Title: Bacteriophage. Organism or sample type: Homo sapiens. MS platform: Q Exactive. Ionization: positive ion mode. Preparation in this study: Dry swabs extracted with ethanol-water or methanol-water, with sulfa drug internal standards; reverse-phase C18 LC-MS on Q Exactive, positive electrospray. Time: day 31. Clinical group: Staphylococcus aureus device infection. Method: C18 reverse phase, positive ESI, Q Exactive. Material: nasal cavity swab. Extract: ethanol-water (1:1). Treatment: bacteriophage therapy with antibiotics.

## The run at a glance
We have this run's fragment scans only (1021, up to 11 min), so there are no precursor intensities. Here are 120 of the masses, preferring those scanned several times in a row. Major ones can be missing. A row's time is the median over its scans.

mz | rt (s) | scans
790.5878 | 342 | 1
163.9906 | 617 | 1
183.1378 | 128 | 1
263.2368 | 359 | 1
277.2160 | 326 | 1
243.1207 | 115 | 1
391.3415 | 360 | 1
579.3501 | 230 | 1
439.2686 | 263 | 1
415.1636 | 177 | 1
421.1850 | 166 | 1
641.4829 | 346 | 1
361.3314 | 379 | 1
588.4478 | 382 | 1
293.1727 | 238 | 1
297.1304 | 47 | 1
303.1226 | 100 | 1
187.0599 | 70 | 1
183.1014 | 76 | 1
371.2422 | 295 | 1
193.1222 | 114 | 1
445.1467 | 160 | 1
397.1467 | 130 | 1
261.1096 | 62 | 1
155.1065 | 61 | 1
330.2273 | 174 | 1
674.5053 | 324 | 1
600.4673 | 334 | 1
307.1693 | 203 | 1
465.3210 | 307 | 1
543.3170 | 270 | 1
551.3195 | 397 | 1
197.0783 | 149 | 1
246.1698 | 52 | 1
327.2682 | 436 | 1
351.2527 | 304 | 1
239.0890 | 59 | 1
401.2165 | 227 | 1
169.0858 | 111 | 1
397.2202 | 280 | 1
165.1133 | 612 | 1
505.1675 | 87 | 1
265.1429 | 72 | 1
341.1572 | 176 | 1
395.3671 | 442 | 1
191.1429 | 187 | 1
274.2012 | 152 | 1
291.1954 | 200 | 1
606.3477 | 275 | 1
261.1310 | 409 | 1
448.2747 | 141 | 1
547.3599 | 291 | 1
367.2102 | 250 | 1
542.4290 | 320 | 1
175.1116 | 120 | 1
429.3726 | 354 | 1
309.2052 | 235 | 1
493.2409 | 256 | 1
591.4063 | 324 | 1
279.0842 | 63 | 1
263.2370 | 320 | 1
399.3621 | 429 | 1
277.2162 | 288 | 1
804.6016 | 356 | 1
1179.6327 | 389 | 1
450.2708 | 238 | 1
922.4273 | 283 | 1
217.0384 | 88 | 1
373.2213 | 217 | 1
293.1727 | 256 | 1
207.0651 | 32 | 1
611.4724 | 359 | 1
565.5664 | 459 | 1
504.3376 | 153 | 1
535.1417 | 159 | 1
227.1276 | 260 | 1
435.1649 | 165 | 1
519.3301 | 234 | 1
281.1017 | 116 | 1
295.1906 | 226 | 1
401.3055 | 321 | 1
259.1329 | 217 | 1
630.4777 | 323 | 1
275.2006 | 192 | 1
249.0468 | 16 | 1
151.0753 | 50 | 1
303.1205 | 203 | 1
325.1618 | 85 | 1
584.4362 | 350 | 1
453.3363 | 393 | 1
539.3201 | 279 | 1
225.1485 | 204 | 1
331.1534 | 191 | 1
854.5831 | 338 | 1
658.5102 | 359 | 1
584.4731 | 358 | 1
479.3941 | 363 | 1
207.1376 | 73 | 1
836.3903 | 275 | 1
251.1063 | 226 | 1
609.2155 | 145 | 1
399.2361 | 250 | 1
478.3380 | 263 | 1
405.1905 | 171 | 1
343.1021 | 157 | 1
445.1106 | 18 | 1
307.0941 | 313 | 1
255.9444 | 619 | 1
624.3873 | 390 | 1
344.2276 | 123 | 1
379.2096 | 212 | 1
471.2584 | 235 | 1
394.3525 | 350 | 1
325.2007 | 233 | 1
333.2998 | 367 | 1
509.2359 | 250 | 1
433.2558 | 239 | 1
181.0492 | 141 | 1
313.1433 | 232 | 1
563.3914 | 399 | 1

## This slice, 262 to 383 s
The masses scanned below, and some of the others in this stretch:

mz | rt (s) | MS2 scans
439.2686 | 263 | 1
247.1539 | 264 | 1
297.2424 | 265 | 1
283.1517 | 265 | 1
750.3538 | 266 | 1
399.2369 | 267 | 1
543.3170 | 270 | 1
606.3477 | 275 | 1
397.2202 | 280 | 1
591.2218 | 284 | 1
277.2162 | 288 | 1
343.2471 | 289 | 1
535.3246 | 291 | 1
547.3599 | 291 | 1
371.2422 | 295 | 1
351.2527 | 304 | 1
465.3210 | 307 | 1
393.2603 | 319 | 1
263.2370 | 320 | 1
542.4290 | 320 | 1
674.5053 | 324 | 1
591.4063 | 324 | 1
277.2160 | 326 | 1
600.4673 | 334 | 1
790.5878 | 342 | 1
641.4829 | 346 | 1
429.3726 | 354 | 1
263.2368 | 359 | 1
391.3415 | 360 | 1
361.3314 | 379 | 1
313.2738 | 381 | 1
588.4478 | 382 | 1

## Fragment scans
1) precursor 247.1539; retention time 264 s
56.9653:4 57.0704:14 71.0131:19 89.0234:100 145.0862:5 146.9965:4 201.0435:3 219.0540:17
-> [M+H]+ of C12H22O5; best candidate, uncertain: dibutyl (s)-malate, CCCCOC(=O)CC(O)C(=O)OCCCC. Confidence 0.56.
Candidates for C12H22O5 [M+H]+, with the chance of each:
- 0.56 dibutyl (s)-malate, CCCCOC(=O)CC(O)C(=O)OCCCC
- 0.44 something else
Fragment ions:
- m/z 145.0862 C7H13O3+
- m/z 89.0234 C3H5O3+
- m/z 71.0131 C3H3O2+
- m/z 57.0704 C4H9+

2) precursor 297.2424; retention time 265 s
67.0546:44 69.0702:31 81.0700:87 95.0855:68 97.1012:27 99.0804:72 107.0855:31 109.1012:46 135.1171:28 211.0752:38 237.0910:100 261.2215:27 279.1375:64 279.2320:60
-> Ion formula C18H33O3+; adduct and structure open. Confidence 1.00.
Fragment ions:
- m/z 279.2320 C18H31O2+
- m/z 261.2215 C18H29O+
- m/z 135.1171 C10H15+
- m/z 109.1012 C8H13+
- m/z 107.0855 C8H11+
- m/z 99.0804 C6H11O+
- m/z 97.1012 C7H13+
- m/z 95.0855 C7H11+
- m/z 81.0700 C6H9+
- m/z 69.0702 C5H9+
- m/z 67.0546 C5H7+

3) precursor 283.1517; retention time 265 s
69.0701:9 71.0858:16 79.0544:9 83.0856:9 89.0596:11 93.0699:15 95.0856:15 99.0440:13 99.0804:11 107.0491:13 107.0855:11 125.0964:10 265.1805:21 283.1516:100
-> Ion formula probably C13H24NaO5+. Another ion of the same compound would help confirm this. Confidence 0.74.
Fragment ions:
- m/z 283.1516 precursor
- m/z 125.0964 C8H13O+
- m/z 107.0855 C8H11+
- m/z 107.0491 C7H7O+
- m/z 99.0804 C6H11O+
- m/z 99.0440 C5H7O2+
- m/z 95.0856 C7H11+
- m/z 93.0699 C7H9+
- m/z 89.0596 C4H9O2+
- m/z 83.0856 C6H11+
- m/z 79.0544 C6H7+
- m/z 71.0858 C5H11+
- m/z 69.0701 C5H9+

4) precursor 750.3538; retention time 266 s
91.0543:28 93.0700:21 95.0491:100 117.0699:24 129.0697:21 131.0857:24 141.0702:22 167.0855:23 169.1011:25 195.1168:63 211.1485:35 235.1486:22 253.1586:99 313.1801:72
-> Likely formula C34H52O17 ([M+NH4]+, ion C34H56NO17+). Confidence 0.75.
Fragment ions:
- m/z 313.1801 C20H25O3+
- m/z 253.1586 C18H21O+
- m/z 235.1486 C18H19+
- m/z 211.1485 C16H19+
- m/z 195.1168 C15H15+
- m/z 169.1011 C13H13+
- m/z 167.0855 C13H11+
- m/z 141.0702 C11H9+
- m/z 131.0857 C10H11+
- m/z 129.0697 C10H9+
- m/z 117.0699 C9H9+
- m/z 95.0491 C6H7O+
- m/z 93.0700 C7H9+
- m/z 91.0543 C7H7+

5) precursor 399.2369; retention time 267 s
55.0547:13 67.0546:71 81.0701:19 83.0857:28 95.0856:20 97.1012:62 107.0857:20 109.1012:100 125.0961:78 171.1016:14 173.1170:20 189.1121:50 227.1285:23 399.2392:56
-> Likely formula C21H34O7 ([M+H]+, ion C21H35O7+). Confidence 0.72.
Fragment ions:
- m/z 399.2392 precursor
- m/z 227.1285 C12H19O4+
- m/z 189.1121 C9H17O4+
- m/z 173.1170 C9H17O3+
- m/z 171.1016 C9H15O3+
- m/z 125.0961 C8H13O+
- m/z 109.1012 C8H13+
- m/z 107.0857 C8H11+
- m/z 97.1012 C7H13+
- m/z 95.0856 C7H11+
- m/z 83.0857 C6H11+
- m/z 81.0701 C6H9+
- m/z 67.0546 C5H7+
- m/z 55.0547 C4H7+

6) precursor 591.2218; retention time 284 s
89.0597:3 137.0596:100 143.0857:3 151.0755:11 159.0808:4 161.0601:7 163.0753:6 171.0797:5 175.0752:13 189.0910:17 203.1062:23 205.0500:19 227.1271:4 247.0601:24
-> Formula candidates: C33H35O10+ 0.77. If right, neutral C33H34O10, [M+H]+. Under C33H35O10+: fragments: 247.0601 C13H11O5+, 227.1271 C12H19O4+, 205.0500 C11H9O4+, 203.1062 C13H15O2+, 189.0910 C12H13O2+, 175.0752 C11H11O2+, 171.0797 C12H11O+, 163.0753 C10H11O2+, 161.0601 C10H9O2+, 151.0755 C9H11O2+, 137.0596 C8H9O2+.

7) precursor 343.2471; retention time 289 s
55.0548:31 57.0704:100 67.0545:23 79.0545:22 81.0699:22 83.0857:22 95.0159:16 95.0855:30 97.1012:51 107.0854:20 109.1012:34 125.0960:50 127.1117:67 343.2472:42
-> Ion formula probably C19H35O5+.
Fragment ions:
- m/z 343.2472 precursor
- m/z 127.1117 C8H15O+
- m/z 125.0960 C8H13O+
- m/z 109.1012 C8H13+
- m/z 107.0854 C8H11+
- m/z 97.1012 C7H13+
- m/z 95.0855 C7H11+
- m/z 83.0857 C6H11+
- m/z 81.0699 C6H9+
- m/z 79.0545 C6H7+
- m/z 67.0545 C5H7+
- m/z 57.0704 C4H9+
- m/z 55.0548 C4H7+

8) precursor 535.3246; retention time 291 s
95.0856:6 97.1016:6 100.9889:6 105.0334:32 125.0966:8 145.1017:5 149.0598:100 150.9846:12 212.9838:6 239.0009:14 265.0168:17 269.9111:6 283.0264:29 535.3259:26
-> Low-mass fragments fit 145.1017 C11H13+, 125.0966 C8H13O+, 97.1016 C7H13+, 95.0856 C7H11+.

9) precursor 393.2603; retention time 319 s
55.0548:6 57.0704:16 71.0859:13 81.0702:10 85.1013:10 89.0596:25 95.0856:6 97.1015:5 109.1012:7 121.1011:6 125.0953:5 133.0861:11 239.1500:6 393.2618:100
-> Likely formula C21H38O5 ([M+Na]+, ion C21H38NaO5+). Confidence 0.73.
Fragment ions:
- m/z 393.2618 precursor
- m/z 125.0953 C8H13O+
- m/z 121.1011 C9H13+
- m/z 109.1012 C8H13+
- m/z 97.1015 C7H13+
- m/z 95.0856 C7H11+
- m/z 85.1013 C6H13+
- m/z 81.0702 C6H9+
- m/z 71.0859 C5H11+
- m/z 57.0704 C4H9+
- m/z 55.0548 C4H7+

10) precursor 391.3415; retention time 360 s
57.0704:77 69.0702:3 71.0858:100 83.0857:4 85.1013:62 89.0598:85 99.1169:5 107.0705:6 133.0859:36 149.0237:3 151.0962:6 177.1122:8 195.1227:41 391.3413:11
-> [M+H]+ of C22H46O5; a weak lead is 2-[2-[2-(2-tetradecoxyethoxy)ethoxy]ethoxy]ethanol, CCCCCCCCCCCCCCOCCOCCOCCOCCO or something close to it. Confidence 0.65. Likely class: Organooxygen compounds.
Fragment ions:
- m/z 391.3413 precursor
- m/z 195.1227 C8H19O5+
- m/z 151.0962 C6H15O4+
- m/z 107.0705 C4H11O3+
- m/z 99.1169 C7H15+
- m/z 85.1013 C6H13+
- m/z 71.0858 C5H11+
- m/z 57.0704 C4H9+

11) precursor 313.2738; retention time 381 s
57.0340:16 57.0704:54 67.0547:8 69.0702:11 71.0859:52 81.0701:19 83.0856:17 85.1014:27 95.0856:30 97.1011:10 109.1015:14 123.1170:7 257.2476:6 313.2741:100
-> Tentatively the lipid MG 16:0 (C19H38O4, [M+H-H2O]+). Confidence 0.64.
Fragment ions:
- m/z 313.2741 precursor
- m/z 257.2476 C16H33O2+
- m/z 123.1170 C9H15+
- m/z 109.1015 C8H13+
- m/z 97.1011 C7H13+
- m/z 95.0856 C7H11+
- m/z 85.1014 C6H13+
- m/z 83.0856 C6H11+
- m/z 81.0701 C6H9+
- m/z 71.0859 C5H11+
- m/z 69.0702 C5H9+
- m/z 67.0547 C5H7+
- m/z 57.0704 C4H9+
- m/z 57.0340 C3H5O+

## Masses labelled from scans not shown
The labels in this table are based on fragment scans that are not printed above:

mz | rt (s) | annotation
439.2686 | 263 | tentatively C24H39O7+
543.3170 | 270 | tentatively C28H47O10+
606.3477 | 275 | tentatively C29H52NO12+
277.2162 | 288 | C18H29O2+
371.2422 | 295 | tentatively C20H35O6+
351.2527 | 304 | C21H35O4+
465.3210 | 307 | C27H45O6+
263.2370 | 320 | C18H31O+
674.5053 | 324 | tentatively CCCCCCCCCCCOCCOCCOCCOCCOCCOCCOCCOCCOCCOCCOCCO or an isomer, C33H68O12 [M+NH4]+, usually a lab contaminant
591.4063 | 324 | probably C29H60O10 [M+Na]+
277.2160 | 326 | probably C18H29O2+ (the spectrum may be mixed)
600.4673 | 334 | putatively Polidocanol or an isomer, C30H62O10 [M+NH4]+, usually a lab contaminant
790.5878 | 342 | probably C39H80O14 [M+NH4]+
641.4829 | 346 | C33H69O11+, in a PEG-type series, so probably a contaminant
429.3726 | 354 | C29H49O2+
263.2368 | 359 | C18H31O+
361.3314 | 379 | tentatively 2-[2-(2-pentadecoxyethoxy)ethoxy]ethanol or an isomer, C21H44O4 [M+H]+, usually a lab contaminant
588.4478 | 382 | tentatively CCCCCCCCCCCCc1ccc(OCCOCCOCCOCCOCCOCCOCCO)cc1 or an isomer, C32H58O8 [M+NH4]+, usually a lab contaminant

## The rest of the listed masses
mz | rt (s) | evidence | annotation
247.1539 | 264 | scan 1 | tentatively dibutyl (s)-malate, C12H22O5 [M+H]+, usually a lab contaminant
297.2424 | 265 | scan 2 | C18H33O3+
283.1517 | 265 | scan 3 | tentatively C13H24NaO5+
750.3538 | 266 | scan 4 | probably C34H52O17 [M+NH4]+
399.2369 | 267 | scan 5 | probably C21H34O7 [M+H]+
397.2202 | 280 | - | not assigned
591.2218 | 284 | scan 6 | not assigned
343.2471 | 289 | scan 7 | tentatively C19H35O5+
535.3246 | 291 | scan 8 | not assigned
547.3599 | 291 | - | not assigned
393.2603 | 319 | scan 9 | probably C21H38O5 [M+Na]+
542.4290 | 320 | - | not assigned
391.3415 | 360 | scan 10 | tentatively 2-[2-[2-(2-tetradecoxyethoxy)ethoxy]ethoxy]ethanol or an isomer, C22H46O5 [M+H]+, usually a lab contaminant
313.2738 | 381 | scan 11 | tentatively MG 16:0, C19H38O4 [M+H-H2O]+